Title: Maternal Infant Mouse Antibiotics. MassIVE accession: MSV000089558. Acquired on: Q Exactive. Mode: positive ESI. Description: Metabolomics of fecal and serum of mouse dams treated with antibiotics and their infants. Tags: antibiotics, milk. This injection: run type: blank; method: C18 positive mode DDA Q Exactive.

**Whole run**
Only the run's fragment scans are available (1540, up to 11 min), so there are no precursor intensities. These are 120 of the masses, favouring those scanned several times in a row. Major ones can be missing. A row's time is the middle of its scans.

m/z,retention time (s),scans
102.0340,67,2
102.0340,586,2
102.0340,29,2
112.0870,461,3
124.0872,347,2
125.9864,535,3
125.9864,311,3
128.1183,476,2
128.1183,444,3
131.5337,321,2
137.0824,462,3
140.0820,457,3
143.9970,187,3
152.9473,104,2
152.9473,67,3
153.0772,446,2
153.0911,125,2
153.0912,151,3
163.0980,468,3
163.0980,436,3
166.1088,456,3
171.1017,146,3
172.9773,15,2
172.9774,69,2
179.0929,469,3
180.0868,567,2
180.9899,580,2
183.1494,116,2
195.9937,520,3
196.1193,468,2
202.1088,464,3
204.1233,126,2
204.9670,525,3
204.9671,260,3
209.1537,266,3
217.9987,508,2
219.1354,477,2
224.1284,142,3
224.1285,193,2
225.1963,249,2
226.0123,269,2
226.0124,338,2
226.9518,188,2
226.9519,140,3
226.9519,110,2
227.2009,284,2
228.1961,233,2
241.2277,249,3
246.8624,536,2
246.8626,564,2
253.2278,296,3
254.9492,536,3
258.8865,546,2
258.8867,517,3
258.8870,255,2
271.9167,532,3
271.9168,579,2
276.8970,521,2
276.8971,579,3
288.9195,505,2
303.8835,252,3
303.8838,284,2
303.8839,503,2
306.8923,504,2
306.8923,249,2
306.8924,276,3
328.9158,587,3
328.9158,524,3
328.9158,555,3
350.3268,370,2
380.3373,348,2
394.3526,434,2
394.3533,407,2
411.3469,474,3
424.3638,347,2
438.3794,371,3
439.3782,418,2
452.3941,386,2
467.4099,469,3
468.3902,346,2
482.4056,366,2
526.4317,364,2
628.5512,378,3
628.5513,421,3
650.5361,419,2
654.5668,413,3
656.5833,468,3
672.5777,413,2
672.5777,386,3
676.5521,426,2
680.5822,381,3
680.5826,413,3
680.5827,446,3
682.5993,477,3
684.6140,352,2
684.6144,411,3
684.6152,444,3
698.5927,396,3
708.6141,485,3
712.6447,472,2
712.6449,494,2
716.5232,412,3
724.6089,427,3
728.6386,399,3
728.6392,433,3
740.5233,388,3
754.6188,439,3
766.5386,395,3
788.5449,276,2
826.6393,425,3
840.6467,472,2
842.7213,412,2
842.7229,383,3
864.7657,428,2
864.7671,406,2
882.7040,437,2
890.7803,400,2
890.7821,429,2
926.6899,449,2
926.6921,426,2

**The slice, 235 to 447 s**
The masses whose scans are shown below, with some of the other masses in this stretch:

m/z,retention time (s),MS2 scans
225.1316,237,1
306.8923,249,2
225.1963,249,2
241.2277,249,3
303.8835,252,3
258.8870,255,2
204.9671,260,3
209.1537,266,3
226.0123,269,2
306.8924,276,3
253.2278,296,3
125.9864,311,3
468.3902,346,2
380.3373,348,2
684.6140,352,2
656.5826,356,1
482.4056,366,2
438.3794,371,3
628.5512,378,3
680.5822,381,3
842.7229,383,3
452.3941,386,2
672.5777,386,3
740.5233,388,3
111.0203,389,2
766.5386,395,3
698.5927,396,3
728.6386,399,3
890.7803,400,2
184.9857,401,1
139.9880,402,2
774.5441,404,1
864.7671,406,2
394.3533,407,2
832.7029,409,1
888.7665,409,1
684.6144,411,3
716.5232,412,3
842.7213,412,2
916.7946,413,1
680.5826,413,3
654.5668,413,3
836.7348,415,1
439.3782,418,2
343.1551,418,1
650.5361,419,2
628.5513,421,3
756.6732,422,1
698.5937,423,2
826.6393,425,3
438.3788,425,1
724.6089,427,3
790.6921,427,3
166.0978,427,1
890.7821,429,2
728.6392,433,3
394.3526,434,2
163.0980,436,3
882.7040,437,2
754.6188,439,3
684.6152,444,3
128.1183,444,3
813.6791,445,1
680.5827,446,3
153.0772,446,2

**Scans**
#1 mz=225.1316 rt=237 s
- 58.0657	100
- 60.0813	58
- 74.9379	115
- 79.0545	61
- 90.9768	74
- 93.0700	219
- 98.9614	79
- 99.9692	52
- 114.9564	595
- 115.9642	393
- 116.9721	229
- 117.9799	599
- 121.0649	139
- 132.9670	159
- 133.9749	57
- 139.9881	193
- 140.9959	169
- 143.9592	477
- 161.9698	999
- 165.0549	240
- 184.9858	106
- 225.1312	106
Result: By mass alone: 121.0649 C8H9O+, 93.0700 C7H9+, 79.0545 C6H7+, 60.0813 C3H10N+, 58.0657 C3H8N+.

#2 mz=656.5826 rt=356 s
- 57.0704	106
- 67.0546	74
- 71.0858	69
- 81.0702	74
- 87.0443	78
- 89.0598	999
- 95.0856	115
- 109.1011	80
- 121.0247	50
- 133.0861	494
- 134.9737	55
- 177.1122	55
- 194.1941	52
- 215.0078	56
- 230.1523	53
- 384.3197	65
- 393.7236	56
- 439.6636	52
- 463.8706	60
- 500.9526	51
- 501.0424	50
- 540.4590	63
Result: Assigned ions: 109.1011 C8H13+, 95.0856 C7H11+, 87.0443 C4H7O2+, 57.0704 C4H9+. Ion formula probably C39H78NO6+.

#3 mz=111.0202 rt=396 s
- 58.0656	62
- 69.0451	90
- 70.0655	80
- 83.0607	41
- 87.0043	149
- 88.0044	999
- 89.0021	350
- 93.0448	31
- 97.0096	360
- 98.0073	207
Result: Unassigned.

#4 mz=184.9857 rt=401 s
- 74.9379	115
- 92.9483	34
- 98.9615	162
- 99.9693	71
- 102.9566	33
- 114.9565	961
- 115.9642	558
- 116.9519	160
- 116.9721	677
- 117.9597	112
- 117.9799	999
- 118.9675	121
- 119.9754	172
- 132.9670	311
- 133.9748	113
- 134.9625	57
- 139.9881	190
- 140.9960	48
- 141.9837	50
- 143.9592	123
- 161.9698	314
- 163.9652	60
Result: Likely inorganic or metal-containing ion.

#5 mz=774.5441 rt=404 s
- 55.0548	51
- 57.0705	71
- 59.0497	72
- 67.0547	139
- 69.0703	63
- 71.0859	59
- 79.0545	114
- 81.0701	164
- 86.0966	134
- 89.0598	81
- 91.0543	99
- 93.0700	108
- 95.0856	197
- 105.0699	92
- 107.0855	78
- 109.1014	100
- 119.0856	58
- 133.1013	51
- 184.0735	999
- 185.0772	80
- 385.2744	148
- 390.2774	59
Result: Peaks explained: 184.0735 C5H15NO4P+, 95.0856 C7H11+. Ion formula probably C45H77NO7P+.

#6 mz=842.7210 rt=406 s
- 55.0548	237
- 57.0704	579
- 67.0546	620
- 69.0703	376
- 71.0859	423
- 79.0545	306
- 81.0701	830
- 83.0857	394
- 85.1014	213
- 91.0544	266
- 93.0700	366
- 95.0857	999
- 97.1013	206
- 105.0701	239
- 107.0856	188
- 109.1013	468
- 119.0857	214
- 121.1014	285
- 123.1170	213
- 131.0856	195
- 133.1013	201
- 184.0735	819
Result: By mass alone: 109.1013 C8H13+, 95.0857 C7H11+, 81.0701 C6H9+, 67.0546 C5H7+, 57.0704 C4H9+.

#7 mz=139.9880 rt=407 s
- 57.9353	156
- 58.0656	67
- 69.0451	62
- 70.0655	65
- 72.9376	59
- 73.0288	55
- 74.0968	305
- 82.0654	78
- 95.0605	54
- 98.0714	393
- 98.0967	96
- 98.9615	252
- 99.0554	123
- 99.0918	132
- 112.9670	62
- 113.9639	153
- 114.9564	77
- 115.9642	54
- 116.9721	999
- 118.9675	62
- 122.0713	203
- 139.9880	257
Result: Likely inorganic or metal-containing ion. This scan alone may not settle the call.

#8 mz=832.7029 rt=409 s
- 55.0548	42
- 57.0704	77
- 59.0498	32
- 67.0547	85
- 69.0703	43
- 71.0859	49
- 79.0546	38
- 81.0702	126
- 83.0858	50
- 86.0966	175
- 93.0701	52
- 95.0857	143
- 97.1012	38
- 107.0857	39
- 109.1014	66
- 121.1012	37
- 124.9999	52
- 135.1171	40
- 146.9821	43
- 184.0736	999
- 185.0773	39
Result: By mass alone: 95.0857 C7H11+, 86.0966 C5H12N+, 81.0702 C6H9+, 67.0547 C5H7+, 57.0704 C4H9+.

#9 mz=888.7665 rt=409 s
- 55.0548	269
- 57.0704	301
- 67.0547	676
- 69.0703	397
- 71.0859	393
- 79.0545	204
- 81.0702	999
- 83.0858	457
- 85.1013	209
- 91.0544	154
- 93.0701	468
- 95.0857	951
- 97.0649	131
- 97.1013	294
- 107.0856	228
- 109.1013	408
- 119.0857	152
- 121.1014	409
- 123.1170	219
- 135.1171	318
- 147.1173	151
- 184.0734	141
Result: Likely formula C55H98O7 ([M+NH4]+, ion C55H102NO7+).

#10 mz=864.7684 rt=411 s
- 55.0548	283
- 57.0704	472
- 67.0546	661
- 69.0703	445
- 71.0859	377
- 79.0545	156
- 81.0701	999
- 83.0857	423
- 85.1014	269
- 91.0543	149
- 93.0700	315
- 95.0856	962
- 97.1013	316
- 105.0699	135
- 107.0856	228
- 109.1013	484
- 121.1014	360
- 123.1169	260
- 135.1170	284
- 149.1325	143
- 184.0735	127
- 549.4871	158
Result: Assigned product ions: 109.1013 C8H13+, 95.0856 C7H11+, 81.0701 C6H9+, 67.0546 C5H7+. Ion formula probably C53H102NO7+.

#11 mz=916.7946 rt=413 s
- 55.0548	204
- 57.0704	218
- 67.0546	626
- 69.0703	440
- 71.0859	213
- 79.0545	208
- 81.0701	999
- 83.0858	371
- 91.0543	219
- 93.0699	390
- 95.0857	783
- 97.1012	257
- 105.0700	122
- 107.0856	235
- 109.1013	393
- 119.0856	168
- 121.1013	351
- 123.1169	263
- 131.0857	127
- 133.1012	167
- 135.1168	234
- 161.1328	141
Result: By mass alone: 109.1013 C8H13+, 95.0857 C7H11+, 81.0701 C6H9+, 69.0703 C5H9+, 67.0546 C5H7+.

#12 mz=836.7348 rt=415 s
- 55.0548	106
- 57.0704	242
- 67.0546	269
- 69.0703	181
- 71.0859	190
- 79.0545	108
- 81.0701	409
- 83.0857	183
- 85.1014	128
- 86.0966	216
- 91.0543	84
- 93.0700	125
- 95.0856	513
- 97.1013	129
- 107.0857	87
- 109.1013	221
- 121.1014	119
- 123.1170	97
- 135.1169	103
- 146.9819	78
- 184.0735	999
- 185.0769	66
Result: By mass alone: 109.1013 C8H13+, 95.0856 C7H11+, 81.0701 C6H9+, 67.0546 C5H7+, 57.0704 C4H9+.

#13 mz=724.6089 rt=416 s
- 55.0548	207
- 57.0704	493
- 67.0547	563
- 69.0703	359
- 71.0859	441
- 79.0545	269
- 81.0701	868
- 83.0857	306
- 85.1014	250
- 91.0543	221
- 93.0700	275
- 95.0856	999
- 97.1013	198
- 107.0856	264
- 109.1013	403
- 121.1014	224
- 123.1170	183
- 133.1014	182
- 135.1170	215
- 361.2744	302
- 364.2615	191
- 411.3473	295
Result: Peaks explained: 95.0856 C7H11+, 81.0701 C6H9+. Ion formula probably C43H82NO7+.

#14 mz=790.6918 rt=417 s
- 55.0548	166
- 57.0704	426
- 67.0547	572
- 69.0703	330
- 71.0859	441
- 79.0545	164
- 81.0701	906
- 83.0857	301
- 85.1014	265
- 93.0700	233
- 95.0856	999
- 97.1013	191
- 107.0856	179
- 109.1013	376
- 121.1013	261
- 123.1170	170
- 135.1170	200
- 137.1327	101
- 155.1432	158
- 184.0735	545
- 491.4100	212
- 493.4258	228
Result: By mass alone: 95.0856 C7H11+, 81.0701 C6H9+, 71.0859 C5H11+, 67.0547 C5H7+, 57.0704 C4H9+.

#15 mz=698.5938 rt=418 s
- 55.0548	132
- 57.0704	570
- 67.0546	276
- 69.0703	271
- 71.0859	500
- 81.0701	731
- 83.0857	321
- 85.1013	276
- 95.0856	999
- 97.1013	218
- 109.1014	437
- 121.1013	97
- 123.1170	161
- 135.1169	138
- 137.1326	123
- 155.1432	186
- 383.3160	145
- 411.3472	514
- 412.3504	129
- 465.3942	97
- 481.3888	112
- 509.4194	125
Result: Fragment formulas: 411.3472 C25H47O4+, 109.1014 C8H13+, 95.0856 C7H11+, 81.0701 C6H9+, 71.0859 C5H11+, 57.0704 C4H9+. Ion formula probably C41H80NO7+.

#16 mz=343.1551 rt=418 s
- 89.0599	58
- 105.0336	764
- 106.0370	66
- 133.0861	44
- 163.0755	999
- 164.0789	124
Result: [M+H]+ of C20H22O5; best candidate, uncertain: Di(propylene glycol) dibenzoate, CC(COCC(C)OC(=O)c1ccccc1)OC(=O)c1ccccc1.
Ranked candidates for C20H22O5 [M+H]+: Di(propylene glycol) dibenzoate, CC(COCC(C)OC(=O)c1ccccc1)OC(=O)c1ccccc1, p=0.60; 2-(2-benzoyloxypropoxy)propyl benzoate, CC(COC(=O)c1ccccc1)OCC(C)OC(=O)c1ccccc1, p=0.11; 3-(3-benzoyloxypropoxy)propyl benzoate, O=C(OCCCOCCCOC(=O)c1ccccc1)c1ccccc1, p=0.10; 2-(1-benzoyloxypropan-2-yloxy)propyl benzoate, CC(COC(=O)c1ccccc1)OC(C)COC(=O)c1ccccc1, p=0.09; other, p=0.10

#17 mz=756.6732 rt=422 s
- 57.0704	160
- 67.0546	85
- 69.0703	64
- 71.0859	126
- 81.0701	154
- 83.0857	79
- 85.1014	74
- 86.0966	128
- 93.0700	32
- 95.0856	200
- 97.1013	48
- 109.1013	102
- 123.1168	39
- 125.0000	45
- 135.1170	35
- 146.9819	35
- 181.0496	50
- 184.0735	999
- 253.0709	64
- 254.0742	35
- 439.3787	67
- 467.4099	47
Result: By mass alone: 95.0856 C7H11+, 86.0966 C5H12N+, 81.0701 C6H9+, 71.0859 C5H11+, 57.0704 C4H9+.

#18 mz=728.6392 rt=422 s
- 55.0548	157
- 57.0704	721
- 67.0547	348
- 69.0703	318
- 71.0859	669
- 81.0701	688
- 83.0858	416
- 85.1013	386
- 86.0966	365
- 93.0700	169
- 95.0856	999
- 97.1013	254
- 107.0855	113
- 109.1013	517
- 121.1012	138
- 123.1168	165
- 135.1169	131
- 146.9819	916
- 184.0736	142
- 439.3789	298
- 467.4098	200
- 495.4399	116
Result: By mass alone: 109.1013 C8H13+, 95.0856 C7H11+, 81.0701 C6H9+, 71.0859 C5H11+, 57.0704 C4H9+.

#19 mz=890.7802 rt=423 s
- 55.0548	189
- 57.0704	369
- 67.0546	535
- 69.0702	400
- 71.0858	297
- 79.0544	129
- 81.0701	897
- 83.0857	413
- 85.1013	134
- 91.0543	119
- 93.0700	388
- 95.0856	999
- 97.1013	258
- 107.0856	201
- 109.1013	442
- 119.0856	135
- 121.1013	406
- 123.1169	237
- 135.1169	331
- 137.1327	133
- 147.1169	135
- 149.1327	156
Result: Fragment formulas: 121.1013 C9H13+, 109.1013 C8H13+, 95.0856 C7H11+, 83.0857 C6H11+, 81.0701 C6H9+, 67.0546 C5H7+. Likely formula C55H100O7 ([M+NH4]+, ion C55H104NO7+). Likely class: Glycerolipids.

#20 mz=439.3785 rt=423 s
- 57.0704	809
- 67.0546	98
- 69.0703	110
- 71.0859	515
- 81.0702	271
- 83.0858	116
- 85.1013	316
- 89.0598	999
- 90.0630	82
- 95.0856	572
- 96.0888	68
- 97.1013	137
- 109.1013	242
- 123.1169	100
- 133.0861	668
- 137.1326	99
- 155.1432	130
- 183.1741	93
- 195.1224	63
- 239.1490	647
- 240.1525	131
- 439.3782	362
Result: Assigned product ions: 109.1013 C8H13+, 95.0856 C7H11+, 85.1013 C6H13+, 81.0702 C6H9+, 71.0859 C5H11+, 57.0704 C4H9+. Ion formula probably C27H51O4+.

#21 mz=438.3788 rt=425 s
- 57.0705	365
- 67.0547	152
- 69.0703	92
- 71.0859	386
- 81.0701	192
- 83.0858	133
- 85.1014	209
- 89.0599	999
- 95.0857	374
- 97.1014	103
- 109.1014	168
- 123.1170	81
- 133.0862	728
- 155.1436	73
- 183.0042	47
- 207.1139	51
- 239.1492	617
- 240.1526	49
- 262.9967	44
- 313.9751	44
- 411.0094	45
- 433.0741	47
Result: Likely formula C23H48O6 ([M+NH4]+, ion C23H52NO6+). Likely class: Organooxygen compounds. This scan alone may not settle the call.
Ranked candidates for C23H48O6 [M+NH4]+: 2-[2-[2-[2-(2-tridecoxyethoxy)ethoxy]ethoxy]ethoxy]ethanol, CCCCCCCCCCCCCOCCOCCOCCOCCOCCO, p=0.15; CCCCCCCCCCCC(C)OCCOCCOCCOCCOCCO (in silico), p=0.11; other, p=0.74

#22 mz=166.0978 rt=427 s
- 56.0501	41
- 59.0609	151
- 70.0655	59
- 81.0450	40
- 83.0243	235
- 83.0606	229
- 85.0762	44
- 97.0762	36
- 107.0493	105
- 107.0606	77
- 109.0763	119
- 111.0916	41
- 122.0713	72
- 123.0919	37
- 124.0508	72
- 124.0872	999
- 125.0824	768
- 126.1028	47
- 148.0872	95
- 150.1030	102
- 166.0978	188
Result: Assigned product ions: 124.0872 C6H10N3+, 83.0606 C4H7N2+, 83.0243 C3H3N2O+, 59.0609 C2H7N2+. Likely formula C8H11N3O ([M+H]+, ion C8H12N3O+).
Ranked candidates for C8H11N3O [M+H]+: N-(2,5-dimethylpyrimidin-4-yl)acetamide, CC(=O)Nc1nc(C)ncc1C (in silico), p=0.09; CC(=O)Nc1cnc(C)nc1C (in silico), p=0.04; CC(=O)Nc1nc(C)cnc1C (in silico), p=0.04; other, p=0.83

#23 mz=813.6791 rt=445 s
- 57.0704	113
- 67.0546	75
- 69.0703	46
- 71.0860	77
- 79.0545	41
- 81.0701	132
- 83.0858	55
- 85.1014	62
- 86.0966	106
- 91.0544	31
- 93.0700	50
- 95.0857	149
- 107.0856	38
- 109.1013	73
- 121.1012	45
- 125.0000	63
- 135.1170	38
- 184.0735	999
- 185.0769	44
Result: By mass alone: 95.0857 C7H11+, 86.0966 C5H12N+, 81.0701 C6H9+, 71.0860 C5H11+, 57.0704 C4H9+.

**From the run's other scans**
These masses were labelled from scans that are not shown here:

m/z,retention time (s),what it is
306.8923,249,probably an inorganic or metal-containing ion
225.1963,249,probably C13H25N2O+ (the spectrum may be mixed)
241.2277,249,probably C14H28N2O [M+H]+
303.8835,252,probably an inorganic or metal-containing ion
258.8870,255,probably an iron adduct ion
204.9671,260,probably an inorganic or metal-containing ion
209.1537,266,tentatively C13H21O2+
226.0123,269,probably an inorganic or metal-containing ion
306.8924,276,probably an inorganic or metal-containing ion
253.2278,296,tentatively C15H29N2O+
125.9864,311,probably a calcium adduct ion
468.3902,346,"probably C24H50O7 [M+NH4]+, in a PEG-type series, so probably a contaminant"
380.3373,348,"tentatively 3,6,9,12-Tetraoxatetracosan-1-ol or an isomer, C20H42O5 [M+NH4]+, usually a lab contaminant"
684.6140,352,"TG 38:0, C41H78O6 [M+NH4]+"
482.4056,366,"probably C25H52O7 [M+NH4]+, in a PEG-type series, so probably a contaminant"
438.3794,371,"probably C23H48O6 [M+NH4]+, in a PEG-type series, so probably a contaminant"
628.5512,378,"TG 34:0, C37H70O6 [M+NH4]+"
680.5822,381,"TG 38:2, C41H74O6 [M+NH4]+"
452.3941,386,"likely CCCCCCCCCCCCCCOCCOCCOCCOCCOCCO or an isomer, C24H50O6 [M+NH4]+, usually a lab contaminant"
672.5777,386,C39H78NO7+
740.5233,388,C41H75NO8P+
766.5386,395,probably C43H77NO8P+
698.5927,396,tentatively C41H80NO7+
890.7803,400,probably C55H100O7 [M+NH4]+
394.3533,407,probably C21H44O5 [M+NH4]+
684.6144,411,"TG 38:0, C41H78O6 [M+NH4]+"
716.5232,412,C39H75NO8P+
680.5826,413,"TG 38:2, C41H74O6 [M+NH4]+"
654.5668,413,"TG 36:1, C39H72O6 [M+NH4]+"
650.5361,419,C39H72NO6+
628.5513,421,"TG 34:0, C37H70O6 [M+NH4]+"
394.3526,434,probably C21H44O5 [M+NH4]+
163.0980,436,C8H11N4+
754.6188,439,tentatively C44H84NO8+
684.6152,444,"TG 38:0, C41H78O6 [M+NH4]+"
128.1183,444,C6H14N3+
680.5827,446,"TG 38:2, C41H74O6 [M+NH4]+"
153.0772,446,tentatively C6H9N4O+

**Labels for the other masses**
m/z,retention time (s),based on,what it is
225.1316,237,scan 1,unknown
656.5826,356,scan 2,tentatively C39H78NO6+
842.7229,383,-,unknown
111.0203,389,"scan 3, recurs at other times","unknown (perhaps background, or a peak's tail)"
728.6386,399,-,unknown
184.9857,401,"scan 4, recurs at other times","probably an inorganic or metal-containing ion (perhaps background, or a peak's tail)"
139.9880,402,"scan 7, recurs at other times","probably an inorganic or metal-containing ion (perhaps background, or a peak's tail)"
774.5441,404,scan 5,tentatively C45H77NO7P+
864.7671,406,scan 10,tentatively C53H102NO7+
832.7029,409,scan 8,unknown
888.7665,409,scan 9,probably C55H98O7 [M+NH4]+
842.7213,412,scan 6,unknown
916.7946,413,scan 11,unknown
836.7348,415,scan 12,unknown
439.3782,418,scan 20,tentatively C27H51O4+
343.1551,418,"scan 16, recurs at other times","tentatively Di(propylene glycol) dibenzoate, C20H22O5 [M+H]+, usually a lab contaminant (perhaps background, or a peak's tail)"
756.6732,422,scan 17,unknown
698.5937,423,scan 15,tentatively C41H80NO7+
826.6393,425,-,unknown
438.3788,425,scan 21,probably C23H48O6 [M+NH4]+
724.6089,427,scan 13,tentatively C43H82NO7+
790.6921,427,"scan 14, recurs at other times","unknown (perhaps background, or a peak's tail)"
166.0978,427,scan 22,probably C8H11N3O [M+H]+
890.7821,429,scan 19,probably C55H100O7 [M+NH4]+
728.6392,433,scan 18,unknown
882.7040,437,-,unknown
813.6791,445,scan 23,unknown